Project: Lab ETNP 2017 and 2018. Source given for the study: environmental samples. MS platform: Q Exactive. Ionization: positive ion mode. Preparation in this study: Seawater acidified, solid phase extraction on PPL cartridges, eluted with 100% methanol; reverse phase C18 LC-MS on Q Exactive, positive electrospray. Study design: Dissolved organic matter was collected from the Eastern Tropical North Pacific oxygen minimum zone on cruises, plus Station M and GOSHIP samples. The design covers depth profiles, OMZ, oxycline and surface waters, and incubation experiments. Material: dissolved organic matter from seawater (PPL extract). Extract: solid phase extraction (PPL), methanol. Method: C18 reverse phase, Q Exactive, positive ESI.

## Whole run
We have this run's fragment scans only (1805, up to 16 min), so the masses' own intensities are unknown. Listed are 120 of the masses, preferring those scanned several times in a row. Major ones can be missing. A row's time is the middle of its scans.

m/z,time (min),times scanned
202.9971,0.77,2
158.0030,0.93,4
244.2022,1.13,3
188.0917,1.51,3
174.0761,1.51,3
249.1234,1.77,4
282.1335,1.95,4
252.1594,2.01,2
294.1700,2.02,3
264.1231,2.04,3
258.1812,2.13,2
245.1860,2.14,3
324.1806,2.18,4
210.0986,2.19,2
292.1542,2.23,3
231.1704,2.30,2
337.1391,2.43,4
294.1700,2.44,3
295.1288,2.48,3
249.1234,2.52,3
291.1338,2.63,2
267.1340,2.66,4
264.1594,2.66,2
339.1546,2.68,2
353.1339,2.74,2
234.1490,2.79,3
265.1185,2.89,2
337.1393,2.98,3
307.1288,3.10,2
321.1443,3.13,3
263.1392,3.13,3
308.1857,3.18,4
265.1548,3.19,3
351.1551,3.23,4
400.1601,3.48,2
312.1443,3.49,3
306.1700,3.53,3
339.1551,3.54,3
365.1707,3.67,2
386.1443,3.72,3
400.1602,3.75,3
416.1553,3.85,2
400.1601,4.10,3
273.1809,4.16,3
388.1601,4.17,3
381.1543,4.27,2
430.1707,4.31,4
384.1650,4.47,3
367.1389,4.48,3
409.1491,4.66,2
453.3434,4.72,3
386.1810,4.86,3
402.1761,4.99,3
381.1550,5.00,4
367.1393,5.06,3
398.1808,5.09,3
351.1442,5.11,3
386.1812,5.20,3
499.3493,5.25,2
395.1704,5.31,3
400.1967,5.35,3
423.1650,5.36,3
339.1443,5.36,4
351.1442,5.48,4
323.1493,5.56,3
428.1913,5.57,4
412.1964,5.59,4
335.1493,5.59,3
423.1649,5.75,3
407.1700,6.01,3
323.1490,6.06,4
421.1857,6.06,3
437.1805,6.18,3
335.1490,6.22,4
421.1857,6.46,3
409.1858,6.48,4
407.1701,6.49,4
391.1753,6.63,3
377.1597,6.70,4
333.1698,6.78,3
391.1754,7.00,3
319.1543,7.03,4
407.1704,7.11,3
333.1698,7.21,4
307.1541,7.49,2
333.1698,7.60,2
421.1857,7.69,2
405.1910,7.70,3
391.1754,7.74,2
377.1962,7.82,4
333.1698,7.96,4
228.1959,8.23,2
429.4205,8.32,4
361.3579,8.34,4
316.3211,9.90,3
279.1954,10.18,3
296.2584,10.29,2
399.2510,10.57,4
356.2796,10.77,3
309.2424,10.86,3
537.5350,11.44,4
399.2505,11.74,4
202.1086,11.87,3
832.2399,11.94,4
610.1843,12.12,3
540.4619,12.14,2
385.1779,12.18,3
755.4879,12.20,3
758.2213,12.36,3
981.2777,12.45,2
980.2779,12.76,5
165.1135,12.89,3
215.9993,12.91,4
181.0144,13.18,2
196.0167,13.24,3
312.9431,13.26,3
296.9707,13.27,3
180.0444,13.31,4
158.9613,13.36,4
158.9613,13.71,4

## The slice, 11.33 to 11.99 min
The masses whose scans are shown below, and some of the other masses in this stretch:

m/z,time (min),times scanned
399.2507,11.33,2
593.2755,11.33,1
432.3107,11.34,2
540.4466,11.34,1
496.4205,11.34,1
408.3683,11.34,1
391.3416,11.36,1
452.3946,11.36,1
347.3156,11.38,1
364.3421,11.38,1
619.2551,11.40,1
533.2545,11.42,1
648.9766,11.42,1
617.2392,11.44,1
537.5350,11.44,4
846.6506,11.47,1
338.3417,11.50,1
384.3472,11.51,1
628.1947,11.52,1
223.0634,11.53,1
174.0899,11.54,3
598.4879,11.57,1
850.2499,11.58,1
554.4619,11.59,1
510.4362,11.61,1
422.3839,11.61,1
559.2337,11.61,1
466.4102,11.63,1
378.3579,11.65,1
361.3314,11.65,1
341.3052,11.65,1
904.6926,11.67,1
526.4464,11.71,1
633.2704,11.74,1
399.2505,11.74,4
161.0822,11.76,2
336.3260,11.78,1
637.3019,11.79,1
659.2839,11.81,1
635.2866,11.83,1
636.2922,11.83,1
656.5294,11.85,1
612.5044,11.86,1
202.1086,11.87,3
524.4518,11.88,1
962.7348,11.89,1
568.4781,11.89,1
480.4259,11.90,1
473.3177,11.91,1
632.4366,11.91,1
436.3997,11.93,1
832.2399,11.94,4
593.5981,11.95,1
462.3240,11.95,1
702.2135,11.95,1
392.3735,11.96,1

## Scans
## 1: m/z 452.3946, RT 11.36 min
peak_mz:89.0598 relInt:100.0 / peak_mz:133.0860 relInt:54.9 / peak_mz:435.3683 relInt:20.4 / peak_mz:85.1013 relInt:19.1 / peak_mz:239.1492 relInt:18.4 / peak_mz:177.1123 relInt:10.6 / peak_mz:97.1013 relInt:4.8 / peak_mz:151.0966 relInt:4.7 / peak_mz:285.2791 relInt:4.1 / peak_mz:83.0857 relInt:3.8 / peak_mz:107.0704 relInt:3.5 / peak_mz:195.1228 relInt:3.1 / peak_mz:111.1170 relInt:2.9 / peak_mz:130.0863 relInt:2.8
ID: Likely CCCCCCCCCCCCCCOCCOCCOCCOCCOCCO or a close isomer (C24H50O6, [M+NH4]+). Estimated probability 0.73.
Assigned peaks:
  435.3683 = C24H51O6+
  239.1492 = C10H23O6+
  151.0966 = C6H15O4+
  97.1013 = C7H13+
  85.1013 = C6H13+

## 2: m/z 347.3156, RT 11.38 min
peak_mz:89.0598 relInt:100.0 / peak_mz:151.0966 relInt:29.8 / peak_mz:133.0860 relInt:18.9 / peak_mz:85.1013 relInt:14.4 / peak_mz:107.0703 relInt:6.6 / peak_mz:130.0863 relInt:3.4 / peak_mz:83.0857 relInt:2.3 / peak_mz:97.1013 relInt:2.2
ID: Likely 2-[2-(2-tetradecoxyethoxy)ethoxy]ethanol, CCCCCCCCCCCCCCOCCOCCOCCO or a close isomer (C20H42O4, [M+H]+). Estimated probability 0.72.
Assigned peaks:
  151.0966 = C6H15O4+
  107.0703 = C4H11O3+
  85.1013 = C6H13+

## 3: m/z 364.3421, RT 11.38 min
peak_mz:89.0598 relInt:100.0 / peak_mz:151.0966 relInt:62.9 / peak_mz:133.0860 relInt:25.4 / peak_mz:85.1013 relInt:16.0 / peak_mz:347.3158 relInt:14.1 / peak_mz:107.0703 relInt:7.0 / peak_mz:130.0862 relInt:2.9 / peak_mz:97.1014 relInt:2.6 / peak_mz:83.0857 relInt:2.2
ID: Comes out with scan 2, and the two masses fit one molecule, C20H42O4, as [M+H]+ there and [M+NH4]+ here. [M+NH4]+ of C20H42O4; a weak lead is 2-[2-(2-tetradecoxyethoxy)ethoxy]ethanol, CCCCCCCCCCCCCCOCCOCCOCCO or something close to it. Estimated probability 0.61.
Assigned peaks:
  347.3158 = C20H43O4+
  151.0966 = C6H15O4+
  107.0703 = C4H11O3+
  85.1013 = C6H13+

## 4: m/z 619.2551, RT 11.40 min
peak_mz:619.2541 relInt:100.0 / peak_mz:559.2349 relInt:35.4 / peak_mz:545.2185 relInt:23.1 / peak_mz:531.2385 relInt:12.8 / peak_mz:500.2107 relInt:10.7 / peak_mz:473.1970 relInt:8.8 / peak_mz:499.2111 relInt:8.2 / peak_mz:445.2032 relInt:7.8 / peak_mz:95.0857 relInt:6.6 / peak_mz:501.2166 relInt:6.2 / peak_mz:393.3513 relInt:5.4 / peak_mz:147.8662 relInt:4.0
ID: Best ion formula, uncertain: C36H35N4O6+. Estimated probability 0.69. Likely class: Tetrapyrroles and derivatives.
Assigned peaks:
  619.2541 = C36H35N4O6+ precursor
  559.2349 = C34H31N4O4+
  545.2185 = C33H29N4O4+
  531.2385 = C33H31N4O3+
  501.2166 = C33H29N2O3+
  500.2107 = C33H28N2O3+•
  499.2111 = C31H31O6+
  473.1970 = C30H25N4O2+
  445.2032 = C29H25N4O+
  95.0857 = C7H11+

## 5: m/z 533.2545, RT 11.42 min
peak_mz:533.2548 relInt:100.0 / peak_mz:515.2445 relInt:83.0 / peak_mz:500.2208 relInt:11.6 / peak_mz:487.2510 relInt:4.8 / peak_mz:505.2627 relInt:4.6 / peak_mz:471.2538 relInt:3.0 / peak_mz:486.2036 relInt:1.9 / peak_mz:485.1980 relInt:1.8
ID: Ion C33H33N4O3+, likely [M+H]+ of C33H32N4O3; structure open. Estimated probability 0.81.
Assigned peaks:
  533.2548 = C33H33N4O3+ precursor
  515.2445 = C33H31N4O2+
  500.2208 = C32H28N4O2+•
  487.2510 = C32H31N4O+

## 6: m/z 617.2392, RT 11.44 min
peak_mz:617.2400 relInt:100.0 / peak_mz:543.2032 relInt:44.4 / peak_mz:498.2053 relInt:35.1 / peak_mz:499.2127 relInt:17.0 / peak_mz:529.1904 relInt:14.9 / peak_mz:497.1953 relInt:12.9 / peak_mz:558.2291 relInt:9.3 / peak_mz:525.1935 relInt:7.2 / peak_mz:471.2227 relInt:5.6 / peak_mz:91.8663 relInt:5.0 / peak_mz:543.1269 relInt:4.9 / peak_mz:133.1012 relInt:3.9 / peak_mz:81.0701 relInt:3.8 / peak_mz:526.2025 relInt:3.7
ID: Best ion formula, uncertain: C36H33N4O6+. Estimated probability 0.68.
Possible structures for C36H32N4O6 [M+H]+ (probability):
  C=CC1=C(C)C2=NC1=CC1=NC(=CC3=NC4=C(C5=NC(=C2)C(C)=C5C=CC(=O)OC)C(O)(C(=O)OC)C(=O)C4=C3C)C(CC)=C1C (in silico) (0.07)
  C=CC1=C(C)c2cc3[nH]c(cc4nc(c5c6[nH]c(cc1n2)c(CC)c6C(=O)C5(O)C(=O)OC)C(C=CC(=O)O)=C4C)c(C)c3C=C (in silico) (0.03)
  not listed (0.90)
Assigned peaks:
  617.2400 = C36H33N4O6+ precursor
  543.2032 = C33H27N4O4+
  529.1904 = C34H27NO5+•
  526.2025 = C35H28NO4+
  525.1935 = C33H25N4O3+
  497.1953 = C31H29O6+
  133.1012 = C10H13+
  81.0701 = C6H9+

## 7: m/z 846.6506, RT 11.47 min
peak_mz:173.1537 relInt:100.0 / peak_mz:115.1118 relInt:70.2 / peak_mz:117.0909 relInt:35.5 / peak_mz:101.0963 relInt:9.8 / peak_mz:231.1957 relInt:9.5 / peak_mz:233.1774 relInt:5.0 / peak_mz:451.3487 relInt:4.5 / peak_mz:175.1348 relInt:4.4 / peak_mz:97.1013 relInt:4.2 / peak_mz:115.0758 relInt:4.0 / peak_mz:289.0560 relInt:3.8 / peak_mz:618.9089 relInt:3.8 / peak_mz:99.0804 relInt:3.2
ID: Ion C43H92NO14+, likely [M+NH4]+ of C43H88O14; structure open. Estimated probability 0.84.
Possible structures for C43H88O14 [M+NH4]+ (probability):
  CCCCOCC(C)OCC(C)OCC(C)OCC(C)OCC(C)OCC(C)OCC(C)OCC(C)OCC(C)OCC(C)OCC(C)OCC(C)OCC(C)O (in silico) (0.17)
  CCCCOC(C)COC(C)COC(C)COC(C)COC(C)COC(C)COC(C)COC(C)COC(C)COC(C)COC(C)COC(C)COC(C)CO (0.09)
  not listed (0.74)
Assigned peaks:
  231.1957 = C13H27O3+
  173.1537 = C10H21O2+
  117.0909 = C6H13O2+
  115.1118 = C7H15O+
  101.0963 = C6H13O+
  97.1013 = C7H13+

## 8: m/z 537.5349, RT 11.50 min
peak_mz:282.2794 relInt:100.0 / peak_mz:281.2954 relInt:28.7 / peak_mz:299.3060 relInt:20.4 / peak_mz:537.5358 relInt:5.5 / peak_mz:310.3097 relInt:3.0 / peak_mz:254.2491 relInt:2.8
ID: Likely N-[2-(hexadecanoylamino)ethyl]hexadecanamide, CCCCCCCCCCCCCCCC(=O)NCCNC(=O)CCCCCCCCCCCCCCC or a close isomer (C34H68N2O2, [M+H]+). Estimated probability 0.73. Likely class: Fatty Acyls.
Assigned peaks:
  537.5358 = C34H69N2O2+ precursor
  299.3060 = C18H39N2O+
  282.2794 = C18H36NO+
  281.2954 = C18H37N2+

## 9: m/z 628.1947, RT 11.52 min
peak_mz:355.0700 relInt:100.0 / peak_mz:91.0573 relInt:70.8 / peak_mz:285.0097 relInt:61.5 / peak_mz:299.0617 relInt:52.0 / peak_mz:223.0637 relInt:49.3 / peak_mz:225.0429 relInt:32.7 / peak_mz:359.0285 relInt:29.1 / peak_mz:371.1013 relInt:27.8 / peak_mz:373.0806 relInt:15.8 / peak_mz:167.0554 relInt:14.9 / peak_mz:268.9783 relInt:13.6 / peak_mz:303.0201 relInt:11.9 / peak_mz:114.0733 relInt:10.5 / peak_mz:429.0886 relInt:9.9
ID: Likely siloxane background ion. Estimated probability 0.95.

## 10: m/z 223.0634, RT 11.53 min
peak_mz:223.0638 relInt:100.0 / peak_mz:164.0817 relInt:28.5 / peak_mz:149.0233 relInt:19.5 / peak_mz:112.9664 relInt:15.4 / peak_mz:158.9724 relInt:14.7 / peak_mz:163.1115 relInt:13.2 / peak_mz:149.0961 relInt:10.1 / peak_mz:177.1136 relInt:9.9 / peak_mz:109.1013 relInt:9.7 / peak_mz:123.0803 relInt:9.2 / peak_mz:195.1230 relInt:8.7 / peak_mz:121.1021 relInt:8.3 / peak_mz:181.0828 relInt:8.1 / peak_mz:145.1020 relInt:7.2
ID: Formula: undetermined. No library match.

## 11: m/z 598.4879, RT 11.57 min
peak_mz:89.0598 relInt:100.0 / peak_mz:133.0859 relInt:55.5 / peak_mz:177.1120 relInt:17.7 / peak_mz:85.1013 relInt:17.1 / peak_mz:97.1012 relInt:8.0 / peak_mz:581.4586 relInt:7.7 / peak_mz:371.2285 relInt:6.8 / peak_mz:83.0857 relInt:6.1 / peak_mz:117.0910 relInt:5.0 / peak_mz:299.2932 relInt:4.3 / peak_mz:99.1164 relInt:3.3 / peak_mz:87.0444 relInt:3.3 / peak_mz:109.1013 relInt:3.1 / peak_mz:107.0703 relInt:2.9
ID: [M+NH4]+ of C31H64O9; a weak lead is CCCCCCCCCCCCCCCOCCOCCOCCOCCOCCOCCOCCOCCO or something close to it. Estimated probability 0.68.
Assigned peaks:
  371.2285 = C16H35O9+
  117.0910 = C6H13O2+
  97.1012 = C7H13+
  85.1013 = C6H13+
  83.0857 = C6H11+

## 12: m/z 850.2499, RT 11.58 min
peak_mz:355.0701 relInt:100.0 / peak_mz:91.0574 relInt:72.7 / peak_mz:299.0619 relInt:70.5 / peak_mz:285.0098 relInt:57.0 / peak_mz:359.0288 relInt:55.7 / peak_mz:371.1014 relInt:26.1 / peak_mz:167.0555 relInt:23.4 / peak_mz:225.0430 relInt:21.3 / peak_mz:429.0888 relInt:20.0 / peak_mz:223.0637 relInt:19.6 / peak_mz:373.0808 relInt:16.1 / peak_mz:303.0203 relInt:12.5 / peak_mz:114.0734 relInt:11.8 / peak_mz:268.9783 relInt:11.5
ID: Likely siloxane background ion. Estimated probability 0.95.

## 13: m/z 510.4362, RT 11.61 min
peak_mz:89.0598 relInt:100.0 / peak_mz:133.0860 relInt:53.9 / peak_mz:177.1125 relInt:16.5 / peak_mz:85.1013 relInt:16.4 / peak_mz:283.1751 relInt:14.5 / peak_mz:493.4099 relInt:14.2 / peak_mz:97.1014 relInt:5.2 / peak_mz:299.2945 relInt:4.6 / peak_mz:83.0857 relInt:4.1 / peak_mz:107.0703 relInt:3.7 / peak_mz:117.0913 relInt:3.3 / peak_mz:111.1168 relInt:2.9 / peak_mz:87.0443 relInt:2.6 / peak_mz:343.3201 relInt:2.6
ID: [M+NH4]+ of C27H56O7; a weak lead is CCCCCCCCCCCCCCCOCCOCCOCCOCCOCCOCCO or something close to it. Estimated probability 0.50.
Assigned peaks:
  493.4099 = C27H57O7+
  283.1751 = C12H27O7+
  97.1014 = C7H13+
  85.1013 = C6H13+
  83.0857 = C6H11+

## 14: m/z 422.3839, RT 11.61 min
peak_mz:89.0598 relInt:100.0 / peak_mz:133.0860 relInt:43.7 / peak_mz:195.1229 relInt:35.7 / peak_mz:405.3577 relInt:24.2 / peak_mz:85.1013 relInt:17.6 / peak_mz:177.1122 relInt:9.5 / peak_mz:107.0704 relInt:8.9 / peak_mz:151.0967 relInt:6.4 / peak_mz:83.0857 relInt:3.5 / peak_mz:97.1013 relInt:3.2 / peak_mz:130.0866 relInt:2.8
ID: [M+NH4]+ of C23H48O5; a weak lead is 2-[2-[2-(2-pentadecoxyethoxy)ethoxy]ethoxy]ethanol, CCCCCCCCCCCCCCCOCCOCCOCCOCCO or something close to it. Estimated probability 0.52.
Assigned peaks:
  405.3577 = C23H49O5+
  195.1229 = C8H19O5+
  151.0967 = C6H15O4+
  107.0704 = C4H11O3+
  85.1013 = C6H13+

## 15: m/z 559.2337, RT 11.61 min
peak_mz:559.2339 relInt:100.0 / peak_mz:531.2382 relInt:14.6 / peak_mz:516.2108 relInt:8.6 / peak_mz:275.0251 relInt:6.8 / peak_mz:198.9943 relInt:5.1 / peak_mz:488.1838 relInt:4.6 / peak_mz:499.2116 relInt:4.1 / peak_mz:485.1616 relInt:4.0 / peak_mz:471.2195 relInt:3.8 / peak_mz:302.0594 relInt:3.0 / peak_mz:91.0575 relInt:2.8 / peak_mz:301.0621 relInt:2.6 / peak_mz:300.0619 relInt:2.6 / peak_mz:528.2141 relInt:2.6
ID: Precursor loses CO to 531.2382, C2H4O2 to 499.2116. Formula: undetermined. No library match.

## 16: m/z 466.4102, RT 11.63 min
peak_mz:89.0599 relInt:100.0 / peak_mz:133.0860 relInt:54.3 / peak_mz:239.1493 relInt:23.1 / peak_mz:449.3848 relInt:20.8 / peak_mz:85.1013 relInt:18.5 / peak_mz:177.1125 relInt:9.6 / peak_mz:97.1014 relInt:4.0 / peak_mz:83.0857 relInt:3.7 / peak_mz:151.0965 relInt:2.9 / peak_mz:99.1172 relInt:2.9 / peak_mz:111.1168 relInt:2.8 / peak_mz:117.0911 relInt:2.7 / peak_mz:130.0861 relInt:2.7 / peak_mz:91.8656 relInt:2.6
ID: [M+NH4]+ of C25H52O6; a weak lead is CCCCCCCCCCCCCCCOCCOCCOCCOCCOCCO or something close to it. Estimated probability 0.54.
Assigned peaks:
  449.3848 = C25H53O6+
  239.1493 = C10H23O6+
  85.1013 = C6H13+

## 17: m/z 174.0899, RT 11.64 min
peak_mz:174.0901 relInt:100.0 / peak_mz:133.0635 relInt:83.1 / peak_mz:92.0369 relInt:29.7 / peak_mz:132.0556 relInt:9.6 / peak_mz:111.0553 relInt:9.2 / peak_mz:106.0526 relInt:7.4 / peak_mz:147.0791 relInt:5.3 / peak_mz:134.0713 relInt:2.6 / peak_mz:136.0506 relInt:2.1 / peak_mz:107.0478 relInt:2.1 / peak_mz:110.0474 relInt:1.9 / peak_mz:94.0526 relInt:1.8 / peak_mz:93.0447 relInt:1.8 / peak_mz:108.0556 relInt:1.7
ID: Small ions: 132.0556 C7H6N3+. Formula: undetermined. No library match.

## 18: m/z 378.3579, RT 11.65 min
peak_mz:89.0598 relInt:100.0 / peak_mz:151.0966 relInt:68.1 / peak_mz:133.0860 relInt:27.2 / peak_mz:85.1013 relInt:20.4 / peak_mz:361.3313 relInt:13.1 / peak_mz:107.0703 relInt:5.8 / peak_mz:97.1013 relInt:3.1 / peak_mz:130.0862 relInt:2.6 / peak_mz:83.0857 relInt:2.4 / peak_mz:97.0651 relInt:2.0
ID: [M+NH4]+ of C21H44O4; a weak lead is 2-[2-(2-pentadecoxyethoxy)ethoxy]ethanol, CCCCCCCCCCCCCCCOCCOCCOCCO or something close to it. Estimated probability 0.66.
Assigned peaks:
  361.3313 = C21H45O4+
  151.0966 = C6H15O4+
  107.0703 = C4H11O3+
  85.1013 = C6H13+

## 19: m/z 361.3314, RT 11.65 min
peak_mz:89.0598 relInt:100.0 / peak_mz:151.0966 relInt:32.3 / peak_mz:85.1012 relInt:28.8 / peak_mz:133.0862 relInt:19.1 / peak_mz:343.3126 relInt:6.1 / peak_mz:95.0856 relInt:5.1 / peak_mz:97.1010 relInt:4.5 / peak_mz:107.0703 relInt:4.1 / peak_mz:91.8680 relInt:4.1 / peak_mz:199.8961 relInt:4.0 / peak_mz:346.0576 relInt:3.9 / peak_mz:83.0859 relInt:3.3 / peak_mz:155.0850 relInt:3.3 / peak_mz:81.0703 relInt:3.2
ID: Comes out with scan 18, and together they fit one molecule, C21H44O4, as [M+NH4]+ there and [M+H]+ here. Likely 2-[2-(2-pentadecoxyethoxy)ethoxy]ethanol, CCCCCCCCCCCCCCCOCCOCCOCCO or a close isomer (C21H44O4, [M+H]+). Estimated probability 0.74.
Assigned peaks:
  151.0966 = C6H15O4+
  107.0703 = C4H11O3+
  97.1010 = C7H13+
  95.0856 = C7H11+
  85.1012 = C6H13+

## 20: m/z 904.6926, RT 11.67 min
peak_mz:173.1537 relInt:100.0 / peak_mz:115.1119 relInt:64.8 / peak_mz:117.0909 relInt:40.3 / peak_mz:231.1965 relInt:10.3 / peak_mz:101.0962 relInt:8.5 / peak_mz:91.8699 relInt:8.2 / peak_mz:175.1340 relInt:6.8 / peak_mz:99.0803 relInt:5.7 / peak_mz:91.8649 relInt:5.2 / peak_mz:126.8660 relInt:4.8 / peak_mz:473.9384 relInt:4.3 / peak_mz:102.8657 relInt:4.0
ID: Best ion formula, uncertain: C46H98NO15+. Estimated probability 0.66.
Possible structures for C46H94O15 [M+NH4]+ (probability):
  CCCCOCC(C)OCC(C)OCC(C)OCC(C)OCC(C)OCC(C)OCC(C)OCC(C)OCC(C)OCC(C)OCC(C)OCC(C)OCC(C)OCC(C)O (0.43)
  CCCCOC(C)COC(C)COC(C)COC(C)COC(C)COC(C)COC(C)COC(C)COC(C)COC(C)COC(C)COC(C)COC(C)COC(C)CO (0.09)
  not listed (0.48)
Assigned peaks:
  231.1965 = C13H27O3+
  173.1537 = C10H21O2+
  117.0909 = C6H13O2+
  115.1119 = C7H15O+
  101.0962 = C6H13O+
  99.0803 = C6H11O+

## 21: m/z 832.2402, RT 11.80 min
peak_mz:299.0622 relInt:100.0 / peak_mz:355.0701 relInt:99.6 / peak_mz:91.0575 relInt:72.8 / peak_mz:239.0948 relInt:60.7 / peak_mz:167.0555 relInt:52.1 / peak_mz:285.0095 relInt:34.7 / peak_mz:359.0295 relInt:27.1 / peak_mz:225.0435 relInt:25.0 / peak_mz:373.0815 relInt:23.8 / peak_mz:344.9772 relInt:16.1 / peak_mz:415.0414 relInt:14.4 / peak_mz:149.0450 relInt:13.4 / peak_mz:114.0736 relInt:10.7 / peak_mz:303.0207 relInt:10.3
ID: Likely siloxane background ion. Estimated probability 0.95.

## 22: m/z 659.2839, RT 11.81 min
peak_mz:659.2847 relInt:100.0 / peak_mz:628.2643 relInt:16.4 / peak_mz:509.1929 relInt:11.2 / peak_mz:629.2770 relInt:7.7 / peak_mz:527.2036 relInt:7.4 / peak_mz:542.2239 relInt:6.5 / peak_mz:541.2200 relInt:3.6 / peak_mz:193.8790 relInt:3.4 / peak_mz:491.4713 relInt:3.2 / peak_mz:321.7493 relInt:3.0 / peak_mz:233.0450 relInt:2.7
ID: Best ion formula, uncertain: C37H40N4NaO6+. Estimated probability 0.72.
Possible structures for C37H40N4O6 [M+Na]+ (probability):
  C=CC1=C(C)C2=CC3=NC(=C(CC(=O)OC)C4=NC(=CC5=NC(=CC1=N2)C(C)=C5CC)C(C)=C4C(=O)OC)C(CCC(=O)OC)C3C (0.19)
  C=Cc1c2[nH]c(c1C)C=C1NC(=C3c4[nH]c(c(C)c4C(=O)C3C(=O)OC)C=c3[nH]c(c(C=O)c3CC)=C2)C(CCC(=O)OCC)C1C (0.19)
  not listed (0.62)
Assigned peaks:
  659.2847 = C37H40N4NaO6+ precursor
  628.2643 = C36H37N4NaO5+•
  541.2200 = C32H30N4NaO3+
  527.2036 = C28H30N3NaO6+•
  509.1929 = C30H30NaO6+

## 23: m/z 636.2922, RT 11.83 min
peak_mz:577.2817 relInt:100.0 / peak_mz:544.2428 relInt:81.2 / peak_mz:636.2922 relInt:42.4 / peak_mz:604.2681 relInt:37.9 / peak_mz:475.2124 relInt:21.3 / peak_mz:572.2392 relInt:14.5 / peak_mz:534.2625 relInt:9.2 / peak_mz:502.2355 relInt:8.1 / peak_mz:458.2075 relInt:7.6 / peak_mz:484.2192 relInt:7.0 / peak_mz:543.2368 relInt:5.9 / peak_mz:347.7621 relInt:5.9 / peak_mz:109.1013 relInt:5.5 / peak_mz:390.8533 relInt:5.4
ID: Ion C37H39N4O6+, likely [M+H]+ of C37H38N4O6; structure open. What was isolated is the M+1 isotope of that ion. Estimated probability 0.78.

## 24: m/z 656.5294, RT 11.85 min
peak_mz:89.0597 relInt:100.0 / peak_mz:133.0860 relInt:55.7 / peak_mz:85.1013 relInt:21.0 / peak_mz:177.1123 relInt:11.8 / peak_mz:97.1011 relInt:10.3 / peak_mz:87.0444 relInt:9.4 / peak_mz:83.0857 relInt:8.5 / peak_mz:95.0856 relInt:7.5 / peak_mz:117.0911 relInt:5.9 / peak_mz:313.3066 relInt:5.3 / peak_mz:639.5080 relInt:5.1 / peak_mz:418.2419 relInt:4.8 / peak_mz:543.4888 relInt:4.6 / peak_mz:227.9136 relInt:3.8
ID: [M+NH4]+ of C34H70O10; a weak lead is CCCCCCCCCCCCCCCCOCCOCCOCCOCCOCCOCCOCCOCCOCCO or something close to it. Estimated probability 0.66.
Assigned peaks:
  117.0911 = C6H13O2+
  97.1011 = C7H13+
  95.0856 = C7H11+
  87.0444 = C4H7O2+
  85.1013 = C6H13+
  83.0857 = C6H11+

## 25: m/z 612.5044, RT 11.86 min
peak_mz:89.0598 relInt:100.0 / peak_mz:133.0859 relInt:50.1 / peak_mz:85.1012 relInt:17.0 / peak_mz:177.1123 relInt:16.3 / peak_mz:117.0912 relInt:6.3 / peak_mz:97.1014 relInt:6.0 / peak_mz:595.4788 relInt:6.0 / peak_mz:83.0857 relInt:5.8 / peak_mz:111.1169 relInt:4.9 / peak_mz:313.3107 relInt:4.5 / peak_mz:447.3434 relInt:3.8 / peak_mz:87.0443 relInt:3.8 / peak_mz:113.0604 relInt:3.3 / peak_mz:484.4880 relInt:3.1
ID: [M+NH4]+ of C32H66O9; a weak lead is CCCCCCCCCCCCCCCCOCCOCCOCCOCCOCCOCCOCCOCCO or something close to it. Estimated probability 0.54.
Assigned peaks:
  595.4788 = C32H67O9+
  313.3107 = C20H41O2+
  117.0912 = C6H13O2+
  111.1169 = C8H15+
  97.1014 = C7H13+
  85.1012 = C6H13+
  83.0857 = C6H11+

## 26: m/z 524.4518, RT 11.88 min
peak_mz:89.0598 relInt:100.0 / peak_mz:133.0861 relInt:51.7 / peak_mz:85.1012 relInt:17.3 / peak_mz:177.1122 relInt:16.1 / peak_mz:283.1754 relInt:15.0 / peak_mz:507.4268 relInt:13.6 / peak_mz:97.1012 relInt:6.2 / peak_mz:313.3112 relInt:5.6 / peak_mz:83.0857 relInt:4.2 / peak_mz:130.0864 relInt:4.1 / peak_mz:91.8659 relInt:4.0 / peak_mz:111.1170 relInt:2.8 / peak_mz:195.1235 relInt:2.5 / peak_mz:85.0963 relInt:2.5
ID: [M+NH4]+ of C28H58O7; a weak lead is CCCCCCCCCCCCCCCCOCCOCCOCCOCCOCCOCCO or something close to it. Estimated probability 0.57. Likely class: Organooxygen compounds.
Assigned peaks:
  507.4268 = C28H59O7+
  283.1754 = C12H27O7+
  97.1012 = C7H13+
  85.1012 = C6H13+
  83.0857 = C6H11+

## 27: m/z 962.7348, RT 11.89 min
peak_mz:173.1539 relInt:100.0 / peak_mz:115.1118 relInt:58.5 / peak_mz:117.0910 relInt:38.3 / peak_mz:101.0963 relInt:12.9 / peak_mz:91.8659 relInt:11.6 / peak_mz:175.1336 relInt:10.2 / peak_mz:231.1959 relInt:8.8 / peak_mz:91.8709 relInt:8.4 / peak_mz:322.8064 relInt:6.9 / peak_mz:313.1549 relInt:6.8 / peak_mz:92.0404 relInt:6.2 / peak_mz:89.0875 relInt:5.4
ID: Best ion formula, uncertain: C49H104NO16+. Estimated probability 0.50.
Possible structures for C49H100O16 [M+NH4]+ (probability):
  CCCCOCC(C)OCC(C)OCC(C)OCC(C)OCC(C)OCC(C)OCC(C)OCC(C)OCC(C)OCC(C)OCC(C)OCC(C)OCC(C)OCC(C)OCC(C)O (in silico) (0.13)
  not listed (0.87)
Assigned peaks:
  231.1959 = C13H27O3+
  175.1336 = C9H19O3+
  173.1539 = C10H21O2+
  117.0910 = C6H13O2+
  115.1118 = C7H15O+
  101.0963 = C6H13O+

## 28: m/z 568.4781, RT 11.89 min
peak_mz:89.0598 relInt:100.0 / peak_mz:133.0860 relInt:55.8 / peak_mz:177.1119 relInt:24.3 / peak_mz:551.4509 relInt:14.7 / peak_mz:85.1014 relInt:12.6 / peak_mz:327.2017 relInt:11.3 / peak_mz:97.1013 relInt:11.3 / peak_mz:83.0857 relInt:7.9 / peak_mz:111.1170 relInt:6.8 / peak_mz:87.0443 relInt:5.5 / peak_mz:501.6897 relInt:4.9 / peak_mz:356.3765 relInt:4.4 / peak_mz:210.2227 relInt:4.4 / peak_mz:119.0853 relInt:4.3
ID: [M+NH4]+ of C30H62O8; a weak lead is CCCCCCCCCCCCCCCCOCCOCCOCCOCCOCCOCCOCCO or something close to it. Estimated probability 0.69.
Assigned peaks:
  551.4509 = C30H63O8+
  327.2017 = C14H31O8+
  210.2227 = C14H28N+
  119.0853 = C9H11+
  111.1170 = C8H15+
  97.1013 = C7H13+
  87.0443 = C4H7O2+
  85.1014 = C6H13+
  83.0857 = C6H11+

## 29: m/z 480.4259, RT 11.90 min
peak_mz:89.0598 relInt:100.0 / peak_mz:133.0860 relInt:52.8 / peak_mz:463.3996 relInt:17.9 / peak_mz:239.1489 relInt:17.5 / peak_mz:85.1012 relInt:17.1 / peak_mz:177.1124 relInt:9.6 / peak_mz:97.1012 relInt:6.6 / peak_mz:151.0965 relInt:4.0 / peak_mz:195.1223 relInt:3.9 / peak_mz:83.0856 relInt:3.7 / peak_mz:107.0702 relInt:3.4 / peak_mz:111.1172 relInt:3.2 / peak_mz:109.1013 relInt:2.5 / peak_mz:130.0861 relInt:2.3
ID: [M+NH4]+ of C26H54O6; a weak lead is 2-[2-[2-[2-(2-hexadecoxyethoxy)ethoxy]ethoxy]ethoxy]ethanol, CCCCCCCCCCCCCCCCOCCOCCOCCOCCOCCO or something close to it. Estimated probability 0.69.
Assigned peaks:
  463.3996 = C26H55O6+
  239.1489 = C10H23O6+
  151.0965 = C6H15O4+
  97.1012 = C7H13+
  85.1012 = C6H13+

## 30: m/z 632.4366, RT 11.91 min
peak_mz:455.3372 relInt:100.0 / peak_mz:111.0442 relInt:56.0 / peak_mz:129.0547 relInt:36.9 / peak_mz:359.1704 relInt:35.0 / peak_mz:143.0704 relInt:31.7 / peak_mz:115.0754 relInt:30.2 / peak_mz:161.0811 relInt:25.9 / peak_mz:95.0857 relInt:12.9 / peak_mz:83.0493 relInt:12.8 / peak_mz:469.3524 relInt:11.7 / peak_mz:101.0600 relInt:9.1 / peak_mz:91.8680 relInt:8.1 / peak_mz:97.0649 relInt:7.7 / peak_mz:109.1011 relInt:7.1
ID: [M+NH4]+ of C33H58O10; a weak lead is CCCCCCCCCCCCCCCC(=O)OCC(COC(=O)CCCCC(=O)OC)OC(=O)CCCCC(=O)OC or something close to it. Estimated probability 0.52. Likely class: Glycerolipids.
Possible structures for C33H58O10 [M+NH4]+ (probability):
  CCCCCCCCCCCCCCCC(=O)OCC(COC(=O)CCCCC(=O)OC)OC(=O)CCCCC(=O)OC (0.13)
  C=C(CCCCCCCCCCCCCC)OOCC(COC(=O)CCCCC(=O)OC)OC(=O)CCCCC(=O)OC (0.07)
  not listed (0.80)
Assigned peaks:
  469.3524 = C27H49O6+
  455.3372 = C26H47O6+
  359.1704 = C17H27O8+
  161.0811 = C7H13O4+
  143.0704 = C7H11O3+
  129.0547 = C6H9O3+
  115.0754 = C6H11O2+
  111.0442 = C6H7O2+
  109.1011 = C8H13+
  101.0600 = C5H9O2+
  97.0649 = C6H9O+
  95.0857 = C7H11+
  83.0493 = C5H7O+

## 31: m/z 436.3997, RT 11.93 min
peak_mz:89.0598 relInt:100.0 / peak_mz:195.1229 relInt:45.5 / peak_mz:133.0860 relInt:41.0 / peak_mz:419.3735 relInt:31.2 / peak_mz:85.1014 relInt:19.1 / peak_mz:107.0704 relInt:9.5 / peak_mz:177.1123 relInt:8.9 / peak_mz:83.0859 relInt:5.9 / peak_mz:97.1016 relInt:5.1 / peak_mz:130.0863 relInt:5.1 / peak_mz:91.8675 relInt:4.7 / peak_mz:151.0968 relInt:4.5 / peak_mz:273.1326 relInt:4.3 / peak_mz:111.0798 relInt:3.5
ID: Likely 2-[2-[2-(2-hexadecoxyethoxy)ethoxy]ethoxy]ethanol, CCCCCCCCCCCCCCCCOCCOCCOCCOCCO or a close isomer (C24H50O5, [M+NH4]+). Estimated probability 0.72. Likely class: Organooxygen compounds.
Assigned peaks:
  419.3735 = C24H51O5+
  195.1229 = C8H19O5+
  151.0968 = C6H15O4+
  107.0704 = C4H11O3+
  97.1016 = C7H13+
  85.1014 = C6H13+
  83.0859 = C6H11+

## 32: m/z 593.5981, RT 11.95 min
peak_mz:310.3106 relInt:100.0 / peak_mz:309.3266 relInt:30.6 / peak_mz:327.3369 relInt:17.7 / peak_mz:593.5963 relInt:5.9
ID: Likely CCCCCCCCCCCCCCCCCC(=O)NCCNC(=O)CCCCCCCCCCCCCCCCC or a close isomer (C38H76N2O2, [M+H]+). Estimated probability 0.75.
Assigned peaks:
  593.5963 = C38H77N2O2+ precursor
  327.3369 = C20H43N2O+
  310.3106 = C20H40NO+
  309.3266 = C20H41N2+

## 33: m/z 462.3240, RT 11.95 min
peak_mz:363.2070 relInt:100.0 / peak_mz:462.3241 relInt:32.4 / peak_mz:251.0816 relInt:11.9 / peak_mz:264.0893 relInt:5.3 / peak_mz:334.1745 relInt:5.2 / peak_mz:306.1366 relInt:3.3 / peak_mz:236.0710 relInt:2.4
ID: Formula candidates: C24H48NO5S+, score 0.13. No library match.

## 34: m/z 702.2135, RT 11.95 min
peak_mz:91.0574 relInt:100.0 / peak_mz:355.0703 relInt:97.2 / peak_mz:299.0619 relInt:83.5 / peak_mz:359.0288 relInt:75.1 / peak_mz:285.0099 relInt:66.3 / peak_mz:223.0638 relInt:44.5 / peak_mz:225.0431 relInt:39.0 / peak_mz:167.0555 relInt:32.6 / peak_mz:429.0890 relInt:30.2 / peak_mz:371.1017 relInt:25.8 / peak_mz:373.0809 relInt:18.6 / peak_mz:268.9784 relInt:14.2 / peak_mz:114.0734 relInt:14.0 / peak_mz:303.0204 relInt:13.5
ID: Likely siloxane background ion. Estimated probability 0.95.

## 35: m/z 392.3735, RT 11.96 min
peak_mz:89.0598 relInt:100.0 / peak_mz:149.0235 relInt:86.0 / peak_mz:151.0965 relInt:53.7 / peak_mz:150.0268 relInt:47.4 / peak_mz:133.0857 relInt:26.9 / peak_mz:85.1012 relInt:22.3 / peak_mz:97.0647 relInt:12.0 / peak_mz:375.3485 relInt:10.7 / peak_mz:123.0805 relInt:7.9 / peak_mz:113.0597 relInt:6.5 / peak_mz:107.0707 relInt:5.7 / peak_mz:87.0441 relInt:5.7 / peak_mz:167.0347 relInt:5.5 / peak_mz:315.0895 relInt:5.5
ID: Likely 2-[2-(2-hexadecoxyethoxy)ethoxy]ethanol, CCCCCCCCCCCCCCCCOCCOCCOCCO or a close isomer (C22H46O4, [M+NH4]+). Estimated probability 0.70.
Assigned peaks:
  151.0965 = C6H15O4+
  123.0805 = C8H11O+
  113.0597 = C6H9O2+
  107.0707 = C4H11O3+
  97.0647 = C6H9O+
  87.0441 = C4H7O2+
  85.1012 = C6H13+

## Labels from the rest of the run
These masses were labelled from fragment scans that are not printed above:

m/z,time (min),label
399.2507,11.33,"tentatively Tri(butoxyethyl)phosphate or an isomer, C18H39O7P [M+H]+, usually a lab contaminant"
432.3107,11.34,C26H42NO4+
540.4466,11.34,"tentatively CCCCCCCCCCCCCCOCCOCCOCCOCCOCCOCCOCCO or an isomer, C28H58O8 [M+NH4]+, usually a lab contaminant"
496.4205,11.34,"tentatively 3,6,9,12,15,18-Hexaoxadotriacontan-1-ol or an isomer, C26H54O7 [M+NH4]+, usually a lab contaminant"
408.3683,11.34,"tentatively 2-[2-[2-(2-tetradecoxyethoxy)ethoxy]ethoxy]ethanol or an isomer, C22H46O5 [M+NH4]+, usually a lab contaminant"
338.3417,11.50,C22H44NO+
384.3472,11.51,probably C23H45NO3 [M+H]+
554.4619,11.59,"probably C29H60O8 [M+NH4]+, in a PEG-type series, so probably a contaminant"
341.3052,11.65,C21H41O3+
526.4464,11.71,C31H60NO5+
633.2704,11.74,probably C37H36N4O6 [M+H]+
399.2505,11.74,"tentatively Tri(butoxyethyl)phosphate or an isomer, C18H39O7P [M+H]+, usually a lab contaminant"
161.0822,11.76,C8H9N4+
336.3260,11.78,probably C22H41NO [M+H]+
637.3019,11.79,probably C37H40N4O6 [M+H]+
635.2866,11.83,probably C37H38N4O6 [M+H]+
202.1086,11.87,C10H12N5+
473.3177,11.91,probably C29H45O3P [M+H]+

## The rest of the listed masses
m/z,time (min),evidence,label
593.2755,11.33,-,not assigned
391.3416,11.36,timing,"probably [M+H]+ of the molecule that gives 408.3683 (C22H46O5), usually a lab contaminant"
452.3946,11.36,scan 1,"likely CCCCCCCCCCCCCCOCCOCCOCCOCCOCCO or an isomer, C24H50O6 [M+NH4]+, usually a lab contaminant"
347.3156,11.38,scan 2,"likely 2-[2-(2-tetradecoxyethoxy)ethoxy]ethanol or an isomer, C20H42O4 [M+H]+, usually a lab contaminant"
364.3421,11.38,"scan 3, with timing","probably [M+NH4]+ of the molecule that gives 347.3156 (likely 2-[2-(2-tetradecoxyethoxy)ethoxy]ethanol or an isomer), usually a lab contaminant"
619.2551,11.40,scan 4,tentatively C36H35N4O6+
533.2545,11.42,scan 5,probably C33H32N4O3 [M+H]+
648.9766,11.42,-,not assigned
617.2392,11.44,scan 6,tentatively C36H33N4O6+
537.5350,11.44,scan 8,"likely N-[2-(hexadecanoylamino)ethyl]hexadecanamide or an isomer, C34H68N2O2 [M+H]+, usually a lab contaminant"
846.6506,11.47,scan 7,probably C43H88O14 [M+NH4]+
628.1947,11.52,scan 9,probably a siloxane background ion
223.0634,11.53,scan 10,not assigned
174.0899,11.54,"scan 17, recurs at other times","not assigned (perhaps background, or a peak's tail)"
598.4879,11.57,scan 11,"tentatively CCCCCCCCCCCCCCCOCCOCCOCCOCCOCCOCCOCCOCCO or an isomer, C31H64O9 [M+NH4]+, usually a lab contaminant"
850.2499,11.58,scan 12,probably a siloxane background ion
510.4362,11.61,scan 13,"tentatively CCCCCCCCCCCCCCCOCCOCCOCCOCCOCCOCCO or an isomer, C27H56O7 [M+NH4]+, usually a lab contaminant"
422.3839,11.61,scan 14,"tentatively 2-[2-[2-(2-pentadecoxyethoxy)ethoxy]ethoxy]ethanol or an isomer, C23H48O5 [M+NH4]+, usually a lab contaminant"
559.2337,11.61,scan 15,not assigned
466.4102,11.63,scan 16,"tentatively CCCCCCCCCCCCCCCOCCOCCOCCOCCOCCO or an isomer, C25H52O6 [M+NH4]+, usually a lab contaminant"
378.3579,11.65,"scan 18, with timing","probably [M+NH4]+ of the molecule that gives 361.3314 (likely 2-[2-(2-pentadecoxyethoxy)ethoxy]ethanol or an isomer), usually a lab contaminant"
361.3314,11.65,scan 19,"likely 2-[2-(2-pentadecoxyethoxy)ethoxy]ethanol or an isomer, C21H44O4 [M+H]+, usually a lab contaminant"
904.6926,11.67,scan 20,tentatively C46H98NO15+
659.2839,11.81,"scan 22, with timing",probably [M+Na]+ of the molecule that gives 637.3019 (C37H40N4O6)
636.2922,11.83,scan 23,perhaps an isotope peak of C37H39N4O6+
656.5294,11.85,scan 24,"tentatively CCCCCCCCCCCCCCCCOCCOCCOCCOCCOCCOCCOCCOCCOCCO or an isomer, C34H70O10 [M+NH4]+, usually a lab contaminant"
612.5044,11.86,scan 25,"tentatively CCCCCCCCCCCCCCCCOCCOCCOCCOCCOCCOCCOCCOCCO or an isomer, C32H66O9 [M+NH4]+, usually a lab contaminant"
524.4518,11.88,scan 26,"tentatively CCCCCCCCCCCCCCCCOCCOCCOCCOCCOCCOCCO or an isomer, C28H58O7 [M+NH4]+, usually a lab contaminant"
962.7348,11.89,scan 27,tentatively C49H104NO16+
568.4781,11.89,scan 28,"tentatively CCCCCCCCCCCCCCCCOCCOCCOCCOCCOCCOCCOCCO or an isomer, C30H62O8 [M+NH4]+, usually a lab contaminant"
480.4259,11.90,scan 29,"tentatively 2-[2-[2-[2-(2-hexadecoxyethoxy)ethoxy]ethoxy]ethoxy]ethanol or an isomer, C26H54O6 [M+NH4]+, usually a lab contaminant"
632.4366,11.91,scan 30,"tentatively CCCCCCCCCCCCCCCC(=O)OCC(COC(=O)CCCCC(=O)OC)OC(=O)CCCCC(=O)OC or an isomer, C33H58O10 [M+NH4]+"
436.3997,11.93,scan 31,"likely 2-[2-[2-(2-hexadecoxyethoxy)ethoxy]ethoxy]ethanol or an isomer, C24H50O5 [M+NH4]+, usually a lab contaminant"
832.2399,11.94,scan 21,probably a siloxane background ion
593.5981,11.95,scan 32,"likely CCCCCCCCCCCCCCCCCC(=O)NCCNC(=O)CCCCCCCCCCCCCCCCC or an isomer, C38H76N2O2 [M+H]+, usually a lab contaminant"
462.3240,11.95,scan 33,not assigned
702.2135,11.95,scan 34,probably a siloxane background ion
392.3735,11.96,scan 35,"likely 2-[2-(2-hexadecoxyethoxy)ethoxy]ethanol or an isomer, C22H46O4 [M+NH4]+, usually a lab contaminant"

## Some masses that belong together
- At 11.34 min, 2 masses probably come from one molecule, tentatively 2-[2-[2-(2-tetradecoxyethoxy)ethoxy]ethoxy]ethanol or an isomer (C22H46O5), usually a lab contaminant: 408.3683 [M+NH4]+ and 391.3416 [M+H]+.
- At 11.38 min, 2 masses probably come from one molecule, likely 2-[2-(2-tetradecoxyethoxy)ethoxy]ethanol or an isomer (C20H42O4), usually a lab contaminant: 347.3156 [M+H]+ and 364.3421 [M+NH4]+.
- At 11.65 min, 2 masses probably come from one molecule, likely 2-[2-(2-pentadecoxyethoxy)ethoxy]ethanol or an isomer (C21H44O4), usually a lab contaminant: 361.3314 [M+H]+ and 378.3579 [M+NH4]+.
- At 11.79 min, 2 masses probably come from one molecule, C37H40N4O6: 637.3019 [M+H]+ and 659.2839 [M+Na]+.